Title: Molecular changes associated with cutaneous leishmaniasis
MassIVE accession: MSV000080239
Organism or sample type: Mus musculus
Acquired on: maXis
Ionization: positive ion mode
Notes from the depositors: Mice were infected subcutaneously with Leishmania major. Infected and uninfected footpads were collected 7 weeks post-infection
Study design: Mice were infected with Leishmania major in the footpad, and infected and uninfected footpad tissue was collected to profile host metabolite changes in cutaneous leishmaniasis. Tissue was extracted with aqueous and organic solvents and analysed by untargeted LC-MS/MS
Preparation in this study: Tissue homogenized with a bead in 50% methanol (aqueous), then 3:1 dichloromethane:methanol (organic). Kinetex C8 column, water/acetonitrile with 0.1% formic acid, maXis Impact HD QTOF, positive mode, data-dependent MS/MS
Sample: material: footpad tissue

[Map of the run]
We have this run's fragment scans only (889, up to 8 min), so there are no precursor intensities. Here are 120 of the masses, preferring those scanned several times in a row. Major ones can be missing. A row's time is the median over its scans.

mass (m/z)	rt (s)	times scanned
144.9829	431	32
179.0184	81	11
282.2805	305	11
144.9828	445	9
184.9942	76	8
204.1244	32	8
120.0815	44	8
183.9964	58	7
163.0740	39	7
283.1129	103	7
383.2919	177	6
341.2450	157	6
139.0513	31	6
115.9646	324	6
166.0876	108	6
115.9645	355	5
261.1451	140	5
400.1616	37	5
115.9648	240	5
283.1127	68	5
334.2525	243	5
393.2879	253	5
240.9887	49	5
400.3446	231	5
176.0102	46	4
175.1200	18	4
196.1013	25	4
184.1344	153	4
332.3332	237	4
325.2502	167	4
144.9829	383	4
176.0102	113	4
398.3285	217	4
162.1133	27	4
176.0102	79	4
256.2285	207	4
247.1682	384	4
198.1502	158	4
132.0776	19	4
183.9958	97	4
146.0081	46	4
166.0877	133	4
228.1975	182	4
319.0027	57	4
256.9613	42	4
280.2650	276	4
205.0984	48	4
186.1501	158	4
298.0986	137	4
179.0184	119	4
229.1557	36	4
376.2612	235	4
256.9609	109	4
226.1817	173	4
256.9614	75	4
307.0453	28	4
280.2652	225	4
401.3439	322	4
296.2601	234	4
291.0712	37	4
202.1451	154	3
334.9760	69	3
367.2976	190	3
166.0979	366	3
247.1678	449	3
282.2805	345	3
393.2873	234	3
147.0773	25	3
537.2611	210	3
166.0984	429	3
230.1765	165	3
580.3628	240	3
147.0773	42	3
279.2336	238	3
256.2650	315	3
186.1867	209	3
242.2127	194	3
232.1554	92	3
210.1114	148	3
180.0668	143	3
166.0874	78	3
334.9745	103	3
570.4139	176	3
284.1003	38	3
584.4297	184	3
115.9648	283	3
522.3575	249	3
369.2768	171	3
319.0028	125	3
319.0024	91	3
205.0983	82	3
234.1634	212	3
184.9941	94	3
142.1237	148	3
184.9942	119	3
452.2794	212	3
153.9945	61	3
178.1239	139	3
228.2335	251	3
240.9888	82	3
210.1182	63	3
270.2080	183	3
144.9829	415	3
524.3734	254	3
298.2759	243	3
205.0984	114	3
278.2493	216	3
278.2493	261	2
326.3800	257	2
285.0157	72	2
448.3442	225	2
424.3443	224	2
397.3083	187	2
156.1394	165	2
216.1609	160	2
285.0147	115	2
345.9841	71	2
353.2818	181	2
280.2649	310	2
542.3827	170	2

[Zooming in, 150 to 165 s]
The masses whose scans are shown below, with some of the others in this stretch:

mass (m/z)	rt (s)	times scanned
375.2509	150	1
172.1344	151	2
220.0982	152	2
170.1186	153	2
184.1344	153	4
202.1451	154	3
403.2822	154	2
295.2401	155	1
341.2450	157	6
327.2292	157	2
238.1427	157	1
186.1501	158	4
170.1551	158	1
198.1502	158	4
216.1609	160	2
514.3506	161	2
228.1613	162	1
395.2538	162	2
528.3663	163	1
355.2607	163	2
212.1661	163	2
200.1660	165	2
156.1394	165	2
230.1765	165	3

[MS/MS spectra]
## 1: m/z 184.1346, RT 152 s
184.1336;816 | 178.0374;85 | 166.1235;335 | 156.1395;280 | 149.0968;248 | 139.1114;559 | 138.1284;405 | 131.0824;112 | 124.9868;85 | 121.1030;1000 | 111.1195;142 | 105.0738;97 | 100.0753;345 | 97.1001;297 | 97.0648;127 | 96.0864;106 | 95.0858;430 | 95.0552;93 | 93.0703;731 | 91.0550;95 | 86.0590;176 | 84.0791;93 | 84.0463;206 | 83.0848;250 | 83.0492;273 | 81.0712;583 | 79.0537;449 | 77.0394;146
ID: The ion is C10H18NO2+.
Peak formulas, by exact mass:
- 77.0394: C6H5+
- 79.0537: C6H7+
- 81.0712: C6H9+
- 83.0492: C5H7O+
- 83.0848: C6H11+
- 84.0463: C4H6NO+
- 86.0590: C4H8NO+ loss of C6H10O
- 91.0550: C7H7+
- 93.0703: C7H9+ loss of C3H9NO2
- 95.0858: C7H11+ loss of C3H7NO2
- 97.0648: C6H9O+ loss of C4H9NO
- 97.1001: C7H13+ loss of C3H5NO2
- 100.0753: C5H10NO+ loss of C5H8O
- 121.1030: C9H13+ loss of CH5NO2
- 138.1284: C9H16N+ loss of CH2O2
- 139.1114: C9H15O+ loss of CH3NO
- 149.0968: C10H13O+ loss of H2O + NH3
- 156.1395: C9H18NO+ loss of CO
- 166.1235: C10H16NO+ loss of H2O
- 184.1336: precursor

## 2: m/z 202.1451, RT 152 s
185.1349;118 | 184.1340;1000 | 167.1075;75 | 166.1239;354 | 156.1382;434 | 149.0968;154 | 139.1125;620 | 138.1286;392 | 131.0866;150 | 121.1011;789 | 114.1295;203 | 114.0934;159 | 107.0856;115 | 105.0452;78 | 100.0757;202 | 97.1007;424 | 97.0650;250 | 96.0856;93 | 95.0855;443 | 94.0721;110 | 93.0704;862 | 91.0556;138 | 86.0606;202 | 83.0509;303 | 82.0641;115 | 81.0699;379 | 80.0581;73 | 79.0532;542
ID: The ion is C10H20NO3+. Class: Fatty Acyls. A better scan would help confirm this.
Peak formulas, by exact mass:
- 79.0532: C6H7+
- 81.0699: C6H9+
- 82.0641: C5H8N+
- 83.0509: C5H7O+
- 86.0606: C4H8NO+
- 91.0556: C7H7+
- 93.0704: C7H9+
- 95.0855: C7H11+
- 97.0650: C6H9O+
- 97.1007: C7H13+
- 100.0757: C5H10NO+
- 107.0856: C8H11+
- 114.0934: C6H12NO+ loss of C4H8O2
- 114.1295: C7H16N+ loss of C3H4O3
- 121.1011: C9H13+
- 131.0866: C10H11+
- 138.1286: C9H16N+ loss of CH2O2 + H2O
- 139.1125: C9H15O+ loss of CH5NO2
- 149.0968: C10H13O+ loss of 2 H2O + NH3
- 156.1382: C9H18NO+ loss of CH2O2
- 166.1239: C10H16NO+ loss of 2 H2O
- 167.1075: C10H15O2+ loss of H2O + NH3
- 184.1340: C10H18NO2+ loss of H2O

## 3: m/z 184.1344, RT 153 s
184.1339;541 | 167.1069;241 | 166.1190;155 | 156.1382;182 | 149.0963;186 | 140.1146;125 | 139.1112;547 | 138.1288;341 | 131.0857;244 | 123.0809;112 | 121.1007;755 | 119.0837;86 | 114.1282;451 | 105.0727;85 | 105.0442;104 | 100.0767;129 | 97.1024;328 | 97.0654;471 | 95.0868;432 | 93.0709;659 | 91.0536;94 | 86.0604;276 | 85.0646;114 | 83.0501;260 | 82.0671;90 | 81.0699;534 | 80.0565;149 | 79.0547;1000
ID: The ion is C10H18NO2+.
Peak formulas, by exact mass:
- 79.0547: C6H7+
- 81.0699: C6H9+
- 82.0671: C5H8N+
- 83.0501: C5H7O+
- 85.0646: C5H9O+ loss of C5H9NO
- 86.0604: C4H8NO+ loss of C6H10O
- 91.0536: C7H7+
- 93.0709: C7H9+ loss of C3H9NO2
- 95.0868: C7H11+ loss of C3H7NO2
- 97.0654: C6H9O+ loss of C4H9NO
- 97.1024: C7H13+ loss of C3H5NO2
- 100.0767: C5H10NO+ loss of C5H8O
- 114.1282: C7H16N+ loss of C3H2O2
- 121.1007: C9H13+ loss of CH5NO2
- 123.0809: C8H11O+ loss of C2H7NO
- 131.0857: C10H11+ loss of 2 H2O + NH3
- 138.1288: C9H16N+ loss of CH2O2
- 139.1112: C9H15O+ loss of CH3NO
- 149.0963: C10H13O+ loss of H2O + NH3
- 156.1382: C9H18NO+ loss of CO
- 167.1069: C10H15O2+ loss of NH3
- 184.1339: precursor

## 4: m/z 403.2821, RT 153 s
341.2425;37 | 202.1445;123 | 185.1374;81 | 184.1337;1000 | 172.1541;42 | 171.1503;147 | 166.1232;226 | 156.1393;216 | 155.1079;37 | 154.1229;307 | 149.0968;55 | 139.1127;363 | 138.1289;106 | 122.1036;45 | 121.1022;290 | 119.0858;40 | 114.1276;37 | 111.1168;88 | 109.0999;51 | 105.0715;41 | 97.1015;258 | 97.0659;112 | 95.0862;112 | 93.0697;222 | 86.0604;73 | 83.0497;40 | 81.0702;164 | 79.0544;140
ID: The ion is C20H39N2O6+. Class: Fatty Acyls. Another ion of the same compound would help confirm this.
Peak formulas, by exact mass:
- 79.0544: C6H7+
- 81.0702: C6H9+
- 86.0604: C4H8NO+
- 93.0697: C7H9+
- 95.0862: C7H11+
- 97.0659: C6H9O+
- 97.1015: C7H13+
- 105.0715: C8H9+
- 109.0999: C8H13+
- 111.1168: C8H15+
- 121.1022: C9H13+
- 138.1289: C9H16N+
- 139.1127: C9H15O+
- 149.0968: C10H13O+
- 154.1229: C9H16NO+
- 156.1393: C9H18NO+
- 166.1232: C10H16NO+
- 171.1503: C9H19N2O+
- 184.1337: C10H18NO2+
- 202.1445: C10H20NO3+

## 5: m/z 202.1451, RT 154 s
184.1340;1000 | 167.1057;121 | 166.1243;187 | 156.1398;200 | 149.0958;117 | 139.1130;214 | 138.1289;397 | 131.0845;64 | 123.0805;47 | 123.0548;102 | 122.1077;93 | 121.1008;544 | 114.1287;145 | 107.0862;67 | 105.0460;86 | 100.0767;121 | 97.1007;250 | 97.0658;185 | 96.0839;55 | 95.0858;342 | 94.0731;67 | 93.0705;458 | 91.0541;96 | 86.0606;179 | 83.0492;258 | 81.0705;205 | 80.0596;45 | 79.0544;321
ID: The ion is C10H20NO3+. Class: Fatty Acyls.
Peak formulas, by exact mass:
- 79.0544: C6H7+
- 81.0705: C6H9+
- 83.0492: C5H7O+
- 86.0606: C4H8NO+
- 91.0541: C7H7+
- 93.0705: C7H9+
- 95.0858: C7H11+
- 97.0658: C6H9O+
- 97.1007: C7H13+
- 100.0767: C5H10NO+
- 107.0862: C8H11+
- 114.1287: C7H16N+ loss of C3H4O3
- 121.1008: C9H13+
- 123.0805: C8H11O+
- 131.0845: C10H11+
- 138.1289: C9H16N+ loss of CH2O2 + H2O
- 139.1130: C9H15O+ loss of CH5NO2
- 149.0958: C10H13O+ loss of 2 H2O + NH3
- 156.1398: C9H18NO+ loss of CH2O2
- 166.1243: C10H16NO+ loss of 2 H2O
- 167.1057: C10H15O2+ loss of H2O + NH3
- 184.1340: C10H18NO2+ loss of H2O

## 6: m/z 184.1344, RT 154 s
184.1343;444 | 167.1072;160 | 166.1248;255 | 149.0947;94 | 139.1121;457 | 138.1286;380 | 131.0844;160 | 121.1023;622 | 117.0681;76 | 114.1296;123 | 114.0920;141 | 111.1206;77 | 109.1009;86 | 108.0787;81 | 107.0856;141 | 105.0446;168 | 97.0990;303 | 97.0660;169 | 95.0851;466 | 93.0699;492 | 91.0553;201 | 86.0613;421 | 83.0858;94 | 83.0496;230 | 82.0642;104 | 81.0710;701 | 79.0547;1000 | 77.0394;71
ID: The ion is C10H18NO2+.
Peak formulas, by exact mass:
- 77.0394: C6H5+
- 79.0547: C6H7+
- 81.0710: C6H9+
- 82.0642: C5H8N+
- 83.0496: C5H7O+
- 83.0858: C6H11+
- 86.0613: C4H8NO+ loss of C6H10O
- 91.0553: C7H7+
- 93.0699: C7H9+ loss of C3H9NO2
- 95.0851: C7H11+ loss of C3H7NO2
- 97.0660: C6H9O+ loss of C4H9NO
- 107.0856: C8H11+ loss of C2H7NO2
- 109.1009: C8H13+ loss of C2H5NO2
- 114.0920: C6H12NO+ loss of C4H6O
- 114.1296: C7H16N+ loss of C3H2O2
- 121.1023: C9H13+ loss of CH5NO2
- 131.0844: C10H11+ loss of 2 H2O + NH3
- 138.1286: C9H16N+ loss of CH2O2
- 139.1121: C9H15O+ loss of CH3NO
- 166.1248: C10H16NO+ loss of H2O
- 167.1072: C10H15O2+ loss of NH3
- 184.1343: precursor

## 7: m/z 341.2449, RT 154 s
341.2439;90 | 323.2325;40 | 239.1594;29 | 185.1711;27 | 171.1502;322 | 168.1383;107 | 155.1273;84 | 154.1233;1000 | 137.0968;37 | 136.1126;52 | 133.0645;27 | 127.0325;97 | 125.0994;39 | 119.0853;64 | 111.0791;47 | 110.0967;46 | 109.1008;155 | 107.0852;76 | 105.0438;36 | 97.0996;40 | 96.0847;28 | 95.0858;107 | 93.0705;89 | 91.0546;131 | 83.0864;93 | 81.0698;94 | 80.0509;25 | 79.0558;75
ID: Likely formula C18H32N2O4 ([M+H]+, ion C18H33N2O4+).
Peak formulas, by exact mass:
- 79.0558: C6H7+
- 81.0698: C6H9+
- 83.0864: C6H11+
- 91.0546: C7H7+
- 93.0705: C7H9+
- 95.0858: C7H11+
- 107.0852: C8H11+
- 109.1008: C8H13+
- 110.0967: C7H12N+
- 119.0853: C9H11+
- 136.1126: C9H14N+
- 154.1233: C9H16NO+
- 168.1383: C10H18NO+
- 171.1502: C9H19N2O+
- 323.2325: C18H31N2O3+ loss of H2O
- 341.2439: precursor

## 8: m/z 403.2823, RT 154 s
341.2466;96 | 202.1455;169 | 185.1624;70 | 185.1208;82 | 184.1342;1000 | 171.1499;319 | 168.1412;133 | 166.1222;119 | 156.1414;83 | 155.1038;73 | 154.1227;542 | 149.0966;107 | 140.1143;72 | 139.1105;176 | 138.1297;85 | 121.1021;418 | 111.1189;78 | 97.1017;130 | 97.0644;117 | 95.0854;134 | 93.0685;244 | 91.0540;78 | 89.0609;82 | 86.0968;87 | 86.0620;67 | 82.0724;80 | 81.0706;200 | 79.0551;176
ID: The ion is C20H39N2O6+. Class: Fatty Acyls. Another ion of the same compound would help confirm this.
Peak formulas, by exact mass:
- 79.0551: C6H7+
- 81.0706: C6H9+
- 86.0620: C4H8NO+
- 86.0968: C5H12N+
- 89.0609: C4H9O2+
- 91.0540: C7H7+
- 93.0685: C7H9+
- 95.0854: C7H11+
- 97.0644: C6H9O+
- 97.1017: C7H13+
- 111.1189: C8H15+
- 121.1021: C9H13+
- 138.1297: C9H16N+
- 149.0966: C10H13O+
- 154.1227: C9H16NO+
- 166.1222: C10H16NO+
- 171.1499: C9H19N2O+
- 184.1342: C10H18NO2+
- 202.1455: C10H20NO3+
- 341.2466: C18H33N2O4+ loss of C2H6O2

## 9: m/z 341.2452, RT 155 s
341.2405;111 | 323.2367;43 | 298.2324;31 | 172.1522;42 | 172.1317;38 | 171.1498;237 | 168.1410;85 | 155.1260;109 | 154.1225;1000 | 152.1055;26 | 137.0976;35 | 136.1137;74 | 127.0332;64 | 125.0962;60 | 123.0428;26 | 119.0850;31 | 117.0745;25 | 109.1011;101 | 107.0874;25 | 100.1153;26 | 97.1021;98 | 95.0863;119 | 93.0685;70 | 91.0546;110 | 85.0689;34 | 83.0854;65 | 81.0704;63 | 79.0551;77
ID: Best ion formula, uncertain: C18H33N2O4+.
Peak formulas, by exact mass:
- 79.0551: C6H7+
- 81.0704: C6H9+
- 83.0854: C6H11+
- 91.0546: C7H7+
- 93.0685: C7H9+
- 95.0863: C7H11+
- 97.1021: C7H13+
- 109.1011: C8H13+
- 125.0962: C8H13O+
- 136.1137: C9H14N+
- 154.1225: C9H16NO+
- 171.1498: C9H19N2O+
- 323.2367: C18H31N2O3+ loss of H2O

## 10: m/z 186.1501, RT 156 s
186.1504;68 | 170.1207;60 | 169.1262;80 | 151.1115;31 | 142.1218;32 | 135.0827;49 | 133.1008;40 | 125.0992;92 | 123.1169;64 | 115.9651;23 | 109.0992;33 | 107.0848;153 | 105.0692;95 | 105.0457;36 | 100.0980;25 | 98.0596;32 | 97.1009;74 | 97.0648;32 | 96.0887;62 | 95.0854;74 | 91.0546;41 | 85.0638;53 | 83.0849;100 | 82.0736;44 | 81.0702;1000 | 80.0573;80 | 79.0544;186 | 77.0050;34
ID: The ion is C10H20NO2+.
Peak formulas, by exact mass:
- 79.0544: C6H7+
- 81.0702: C6H9+
- 83.0849: C6H11+
- 85.0638: C5H9O+
- 91.0546: C7H7+
- 95.0854: C7H11+ loss of C3H9NO2
- 97.1009: C7H13+ loss of C3H7NO2
- 105.0692: C8H9+
- 107.0848: C8H11+
- 123.1169: C9H15+ loss of CH5NO2
- 133.1008: C10H13+ loss of 2 H2O + NH3
- 186.1504: precursor
Candidates for C10H19NO2 [M+H]+, with the chance of each:
- Atagabalin, CC1CC(CN)(CC(=O)O)CC1C: 0.26
- none of these: 0.74

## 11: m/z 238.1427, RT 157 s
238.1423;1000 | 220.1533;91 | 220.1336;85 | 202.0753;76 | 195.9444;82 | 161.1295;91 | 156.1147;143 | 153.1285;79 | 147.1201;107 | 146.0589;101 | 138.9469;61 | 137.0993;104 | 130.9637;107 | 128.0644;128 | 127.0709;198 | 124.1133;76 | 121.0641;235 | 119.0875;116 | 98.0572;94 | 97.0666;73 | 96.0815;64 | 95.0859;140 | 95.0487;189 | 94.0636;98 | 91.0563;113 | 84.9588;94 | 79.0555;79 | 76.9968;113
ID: Likely formula C11H21NO3 ([M+Na]+, ion C11H21NNaO3+). Another ion of the same compound would help confirm this.
Peak formulas, by exact mass:
- 79.0555: C6H7+
- 91.0563: C7H7+
- 94.0636: C4H9NNa+
- 95.0859: C7H11+
- 96.0815: C6H10N+
- 97.0666: C6H9O+
- 98.0572: C3H9NNaO+
- 119.0875: C9H11+
- 124.1133: C8H14N+
- 153.1285: C10H17O+ loss of CH4NNaO2
- 220.1336: C11H19NNaO2+ loss of H2O
- 238.1423: precursor

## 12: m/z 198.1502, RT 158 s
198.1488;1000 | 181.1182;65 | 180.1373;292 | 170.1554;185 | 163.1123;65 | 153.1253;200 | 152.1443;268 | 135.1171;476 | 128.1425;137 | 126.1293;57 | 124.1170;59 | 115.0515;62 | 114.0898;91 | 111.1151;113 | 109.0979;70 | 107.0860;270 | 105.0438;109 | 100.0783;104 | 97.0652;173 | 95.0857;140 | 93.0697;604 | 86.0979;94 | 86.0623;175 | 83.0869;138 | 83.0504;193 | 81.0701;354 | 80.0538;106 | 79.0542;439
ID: The ion is C11H20NO2+.
Peak formulas, by exact mass:
- 79.0542: C6H7+
- 81.0701: C6H9+
- 83.0504: C5H7O+
- 83.0869: C6H11+
- 86.0979: C5H12N+
- 93.0697: C7H9+
- 95.0857: C7H11+
- 97.0652: C6H9O+
- 107.0860: C8H11+ loss of C3H9NO2
- 126.1293: C8H16N+ loss of C3H4O2
- 128.1425: C8H18N+ loss of C3H2O2
- 135.1171: C10H15+ loss of CH5NO2
- 152.1443: C10H18N+ loss of CH2O2
- 163.1123: C11H15O+ loss of H2O + NH3
- 170.1554: C10H20NO+ loss of CO
- 180.1373: C11H18NO+ loss of H2O
- 198.1488: precursor

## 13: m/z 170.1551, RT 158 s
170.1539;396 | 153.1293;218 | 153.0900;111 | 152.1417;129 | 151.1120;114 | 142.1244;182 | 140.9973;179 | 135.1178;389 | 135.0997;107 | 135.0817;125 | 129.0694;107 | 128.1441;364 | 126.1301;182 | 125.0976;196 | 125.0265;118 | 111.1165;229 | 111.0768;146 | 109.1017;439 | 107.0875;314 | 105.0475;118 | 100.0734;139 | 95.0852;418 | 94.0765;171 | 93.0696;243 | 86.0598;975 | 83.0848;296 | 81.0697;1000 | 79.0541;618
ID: The ion is C10H20NO+.
Peak formulas, by exact mass:
- 79.0541: C6H7+
- 81.0697: C6H9+ loss of C4H11NO
- 83.0848: C6H11+ loss of C4H9NO
- 86.0598: C4H8NO+ loss of C6H12
- 93.0696: C7H9+
- 95.0852: C7H11+ loss of C3H9NO
- 107.0875: C8H11+
- 109.1017: C8H13+ loss of C2H7NO
- 111.1165: C8H15+ loss of C2H5NO
- 125.0976: C8H13O+ loss of C2H7N
- 128.1441: C8H18N+ loss of C2H2O
- 135.1178: C10H15+ loss of H2O + NH3
- 142.1244: C8H16NO+ loss of C2H4
- 153.1293: C10H17O+ loss of NH3
- 170.1539: precursor

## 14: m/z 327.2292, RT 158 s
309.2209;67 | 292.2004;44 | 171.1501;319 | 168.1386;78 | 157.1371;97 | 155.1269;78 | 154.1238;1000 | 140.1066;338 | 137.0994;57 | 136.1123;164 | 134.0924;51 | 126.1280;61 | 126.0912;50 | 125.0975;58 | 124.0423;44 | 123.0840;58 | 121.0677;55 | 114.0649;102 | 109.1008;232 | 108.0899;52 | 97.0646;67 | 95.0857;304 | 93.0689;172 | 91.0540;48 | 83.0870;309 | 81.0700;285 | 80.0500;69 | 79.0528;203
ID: Best ion formula, uncertain: C17H31N2O4+.
Peak formulas, by exact mass:
- 79.0528: C6H7+
- 80.0500: C5H6N+
- 81.0700: C6H9+
- 83.0870: C6H11+
- 91.0540: C7H7+
- 93.0689: C7H9+
- 95.0857: C7H11+
- 97.0646: C6H9O+
- 109.1008: C8H13+
- 125.0975: C8H13O+
- 126.0912: C7H12NO+
- 126.1280: C8H16N+
- 136.1123: C9H14N+
- 140.1066: C8H14NO+
- 154.1238: C9H16NO+
- 168.1386: C10H18NO+
- 171.1501: C9H19N2O+
- 309.2209: C17H29N2O3+ loss of H2O

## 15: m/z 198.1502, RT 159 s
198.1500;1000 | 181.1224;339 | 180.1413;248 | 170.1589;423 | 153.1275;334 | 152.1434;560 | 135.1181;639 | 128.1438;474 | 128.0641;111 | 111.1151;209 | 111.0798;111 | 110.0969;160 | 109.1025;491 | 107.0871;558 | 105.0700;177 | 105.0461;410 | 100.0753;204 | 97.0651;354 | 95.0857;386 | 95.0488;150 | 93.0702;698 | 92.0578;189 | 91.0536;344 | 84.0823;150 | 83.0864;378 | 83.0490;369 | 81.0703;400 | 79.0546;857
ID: The ion is C11H20NO2+. A better scan would help confirm this.
Peak formulas, by exact mass:
- 79.0546: C6H7+
- 81.0703: C6H9+
- 83.0490: C5H7O+
- 83.0864: C6H11+
- 84.0823: C5H10N+
- 91.0536: C7H7+
- 93.0702: C7H9+
- 95.0488: C6H7O+
- 95.0857: C7H11+
- 97.0651: C6H9O+
- 100.0753: C5H10NO+ loss of C6H10O
- 105.0700: C8H9+
- 107.0871: C8H11+ loss of C3H9NO2
- 109.1025: C8H13+ loss of C3H7NO2
- 110.0969: C7H12N+ loss of C4H8O2
- 111.0798: C7H11O+ loss of C4H9NO
- 128.1438: C8H18N+ loss of C3H2O2
- 135.1181: C10H15+ loss of CH5NO2
- 152.1434: C10H18N+ loss of CH2O2
- 153.1275: C10H17O+ loss of CH3NO
- 181.1224: C11H17O2+ loss of NH3
- 198.1500: precursor

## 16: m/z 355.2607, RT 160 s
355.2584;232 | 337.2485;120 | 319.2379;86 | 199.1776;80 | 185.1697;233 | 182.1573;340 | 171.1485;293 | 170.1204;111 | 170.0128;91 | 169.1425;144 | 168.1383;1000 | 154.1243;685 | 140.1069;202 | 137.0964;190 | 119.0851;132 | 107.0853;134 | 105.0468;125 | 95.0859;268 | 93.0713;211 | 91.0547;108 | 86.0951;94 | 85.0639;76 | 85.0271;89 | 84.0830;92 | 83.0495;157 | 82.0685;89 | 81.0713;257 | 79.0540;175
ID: The ion is C19H35N2O4+.
Peak formulas, by exact mass:
- 79.0540: C6H7+
- 81.0713: C6H9+
- 83.0495: C5H7O+
- 85.0271: C4H5O2+
- 85.0639: C5H9O+
- 86.0951: C5H12N+
- 91.0547: C7H7+
- 93.0713: C7H9+
- 95.0859: C7H11+
- 105.0468: C6H5N2+
- 107.0853: C8H11+
- 119.0851: C9H11+
- 137.0964: C9H13O+
- 140.1069: C8H14NO+
- 154.1243: C9H16NO+
- 168.1383: C10H18NO+
- 171.1485: C9H19N2O+
- 319.2379: C19H31N2O2+ loss of 2 H2O
- 337.2485: C19H33N2O3+ loss of H2O
- 355.2584: precursor

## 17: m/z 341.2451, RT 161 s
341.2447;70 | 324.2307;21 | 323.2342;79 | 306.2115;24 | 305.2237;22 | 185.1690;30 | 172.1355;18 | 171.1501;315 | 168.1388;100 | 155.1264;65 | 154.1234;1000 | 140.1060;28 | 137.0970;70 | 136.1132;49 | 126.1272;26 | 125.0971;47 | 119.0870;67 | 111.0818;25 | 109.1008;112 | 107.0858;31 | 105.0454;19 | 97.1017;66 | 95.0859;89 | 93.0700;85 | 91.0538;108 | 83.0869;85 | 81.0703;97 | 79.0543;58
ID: Likely formula C18H32N2O4 ([M+H]+, ion C18H33N2O4+).
Peak formulas, by exact mass:
- 79.0543: C6H7+
- 81.0703: C6H9+
- 83.0869: C6H11+
- 91.0538: C7H7+
- 93.0700: C7H9+
- 95.0859: C7H11+
- 97.1017: C7H13+
- 109.1008: C8H13+
- 119.0870: C9H11+
- 125.0971: C8H13O+
- 136.1132: C9H14N+
- 137.0970: C9H13O+
- 154.1234: C9H16NO+
- 168.1388: C10H18NO+
- 171.1501: C9H19N2O+
- 323.2342: C18H31N2O3+ loss of H2O
- 341.2447: precursor

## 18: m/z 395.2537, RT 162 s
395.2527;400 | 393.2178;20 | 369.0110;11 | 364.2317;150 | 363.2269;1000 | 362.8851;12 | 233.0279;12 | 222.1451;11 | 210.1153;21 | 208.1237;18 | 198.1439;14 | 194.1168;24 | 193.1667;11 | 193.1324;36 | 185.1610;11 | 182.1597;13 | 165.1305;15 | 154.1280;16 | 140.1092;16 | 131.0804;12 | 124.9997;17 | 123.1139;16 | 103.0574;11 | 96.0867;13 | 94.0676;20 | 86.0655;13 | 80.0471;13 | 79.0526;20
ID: The ion is C19H36N2NaO5+. Class: Carboxylic acids and derivatives.
Peak formulas, by exact mass:
- 363.2269: C18H32N2NaO4+ loss of CH4O
- 395.2527: precursor

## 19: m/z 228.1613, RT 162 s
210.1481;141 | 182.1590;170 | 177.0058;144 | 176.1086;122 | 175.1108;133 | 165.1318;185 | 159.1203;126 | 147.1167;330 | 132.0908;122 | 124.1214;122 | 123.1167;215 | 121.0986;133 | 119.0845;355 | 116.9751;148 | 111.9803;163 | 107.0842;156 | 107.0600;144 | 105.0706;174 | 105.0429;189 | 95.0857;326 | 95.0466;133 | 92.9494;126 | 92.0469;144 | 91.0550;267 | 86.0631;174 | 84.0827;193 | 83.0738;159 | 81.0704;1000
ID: The ion is C12H22NO3+.
Peak formulas, by exact mass:
- 81.0704: C6H9+
- 84.0827: C5H10N+
- 91.0550: C7H7+
- 95.0857: C7H11+
- 105.0706: C8H9+
- 107.0842: C8H11+
- 119.0845: C9H11+
- 123.1167: C9H15+
- 147.1167: C11H15+
- 175.1108: C12H15O+ loss of 2 H2O + NH3
- 176.1086: C11H14NO+
- 210.1481: C12H20NO2+ loss of H2O

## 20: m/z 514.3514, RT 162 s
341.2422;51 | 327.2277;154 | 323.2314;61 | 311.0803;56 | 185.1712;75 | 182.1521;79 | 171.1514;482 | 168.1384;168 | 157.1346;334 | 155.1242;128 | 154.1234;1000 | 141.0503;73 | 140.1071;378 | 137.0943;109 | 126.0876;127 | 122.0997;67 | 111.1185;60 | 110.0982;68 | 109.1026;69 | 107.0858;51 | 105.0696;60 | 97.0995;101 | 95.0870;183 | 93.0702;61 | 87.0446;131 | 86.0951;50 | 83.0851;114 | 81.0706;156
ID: By mass alone: 111.1185 C8H15+, 110.0982 C7H12N+, 109.1026 C8H13+, 95.0870 C7H11+, 87.0446 C4H7O2+, 83.0851 C6H11+, 81.0706 C6H9+. No confident formula. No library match.

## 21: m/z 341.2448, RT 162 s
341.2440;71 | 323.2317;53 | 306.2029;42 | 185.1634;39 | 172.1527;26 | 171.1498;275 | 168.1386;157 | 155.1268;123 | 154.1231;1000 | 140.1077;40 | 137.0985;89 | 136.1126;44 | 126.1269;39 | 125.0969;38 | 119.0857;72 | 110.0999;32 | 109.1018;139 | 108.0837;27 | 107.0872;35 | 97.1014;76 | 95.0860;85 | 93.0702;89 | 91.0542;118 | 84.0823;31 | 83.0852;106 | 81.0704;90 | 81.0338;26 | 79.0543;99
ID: Likely formula C18H32N2O4 ([M+H]+, ion C18H33N2O4+). A better scan would help confirm this.
Peak formulas, by exact mass:
- 79.0543: C6H7+
- 81.0704: C6H9+
- 83.0852: C6H11+
- 91.0542: C7H7+
- 93.0702: C7H9+
- 95.0860: C7H11+
- 97.1014: C7H13+
- 109.1018: C8H13+
- 119.0857: C9H11+
- 136.1126: C9H14N+
- 154.1231: C9H16NO+
- 168.1386: C10H18NO+
- 171.1498: C9H19N2O+
- 323.2317: C18H31N2O3+ loss of H2O
- 341.2440: precursor

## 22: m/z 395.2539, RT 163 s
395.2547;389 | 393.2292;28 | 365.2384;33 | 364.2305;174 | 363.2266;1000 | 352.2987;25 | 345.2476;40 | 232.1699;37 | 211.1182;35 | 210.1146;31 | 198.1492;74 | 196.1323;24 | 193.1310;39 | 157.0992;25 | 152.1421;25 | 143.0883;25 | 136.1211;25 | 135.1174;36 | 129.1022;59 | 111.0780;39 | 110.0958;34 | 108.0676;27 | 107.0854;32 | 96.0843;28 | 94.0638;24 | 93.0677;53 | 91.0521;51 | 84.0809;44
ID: The ion is C19H36N2NaO5+. A better scan would help confirm this.
Peak formulas, by exact mass:
- 84.0809: C5H10N+
- 129.1022: C6H13N2O+
- 363.2266: C18H32N2NaO4+ loss of CH4O
- 395.2547: precursor

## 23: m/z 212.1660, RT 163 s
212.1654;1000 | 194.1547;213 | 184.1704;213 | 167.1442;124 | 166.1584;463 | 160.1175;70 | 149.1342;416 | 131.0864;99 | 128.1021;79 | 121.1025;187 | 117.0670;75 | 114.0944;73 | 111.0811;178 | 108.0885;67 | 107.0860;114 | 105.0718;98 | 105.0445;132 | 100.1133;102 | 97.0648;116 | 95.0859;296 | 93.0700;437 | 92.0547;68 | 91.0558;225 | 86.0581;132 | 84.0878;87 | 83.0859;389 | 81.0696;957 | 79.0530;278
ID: The ion is C12H22NO2+.
Peak formulas, by exact mass:
- 79.0530: C6H7+
- 81.0696: C6H9+
- 83.0859: C6H11+
- 91.0558: C7H7+
- 93.0700: C7H9+
- 95.0859: C7H11+
- 97.0648: C6H9O+
- 100.1133: C6H14N+
- 105.0718: C8H9+
- 107.0860: C8H11+
- 111.0811: C7H11O+
- 121.1025: C9H13+ loss of C3H9NO2
- 131.0864: C10H11+
- 149.1342: C11H17+ loss of CH5NO2
- 166.1584: C11H20N+ loss of CH2O2
- 167.1442: C11H19O+ loss of CH3NO
- 184.1704: C11H22NO+ loss of CO
- 194.1547: C12H20NO+ loss of H2O
- 212.1654: precursor

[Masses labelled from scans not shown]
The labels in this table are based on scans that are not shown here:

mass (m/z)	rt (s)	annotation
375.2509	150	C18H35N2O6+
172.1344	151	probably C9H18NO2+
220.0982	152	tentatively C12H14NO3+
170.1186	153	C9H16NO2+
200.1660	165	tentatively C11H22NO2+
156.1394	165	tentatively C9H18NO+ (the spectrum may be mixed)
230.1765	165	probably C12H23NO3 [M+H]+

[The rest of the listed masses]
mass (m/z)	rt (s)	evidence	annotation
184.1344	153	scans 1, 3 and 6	C10H18NO2+
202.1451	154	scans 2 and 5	probably C10H20NO3+
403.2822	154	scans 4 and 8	probably C20H39N2O6+
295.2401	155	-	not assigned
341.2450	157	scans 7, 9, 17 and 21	probably C18H32N2O4 [M+H]+
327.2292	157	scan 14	tentatively C17H31N2O4+
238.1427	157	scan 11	probably C11H21NO3 [M+Na]+
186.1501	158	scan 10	C10H20NO2+
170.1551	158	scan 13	C10H20NO+
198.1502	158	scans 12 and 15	C11H20NO2+
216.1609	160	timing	probably [M+H]+ of the molecule that gives 238.1427 (C11H21NO3)
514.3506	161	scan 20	not assigned
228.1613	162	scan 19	C12H22NO3+
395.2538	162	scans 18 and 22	C19H36N2NaO5+
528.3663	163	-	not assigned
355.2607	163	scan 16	C19H35N2O4+
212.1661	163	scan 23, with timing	probably [M+H-H2O]+ of the molecule that gives 230.1765 (C12H23NO3)

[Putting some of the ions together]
- At 157 s, 2 masses probably come from one molecule, C11H21NO3: 238.1427 [M+Na]+ and 216.1609 [M+H]+.
- At 165 s, 2 masses probably come from one molecule, C12H23NO3: 230.1765 [M+H]+ and 212.1661 [M+H-H2O]+.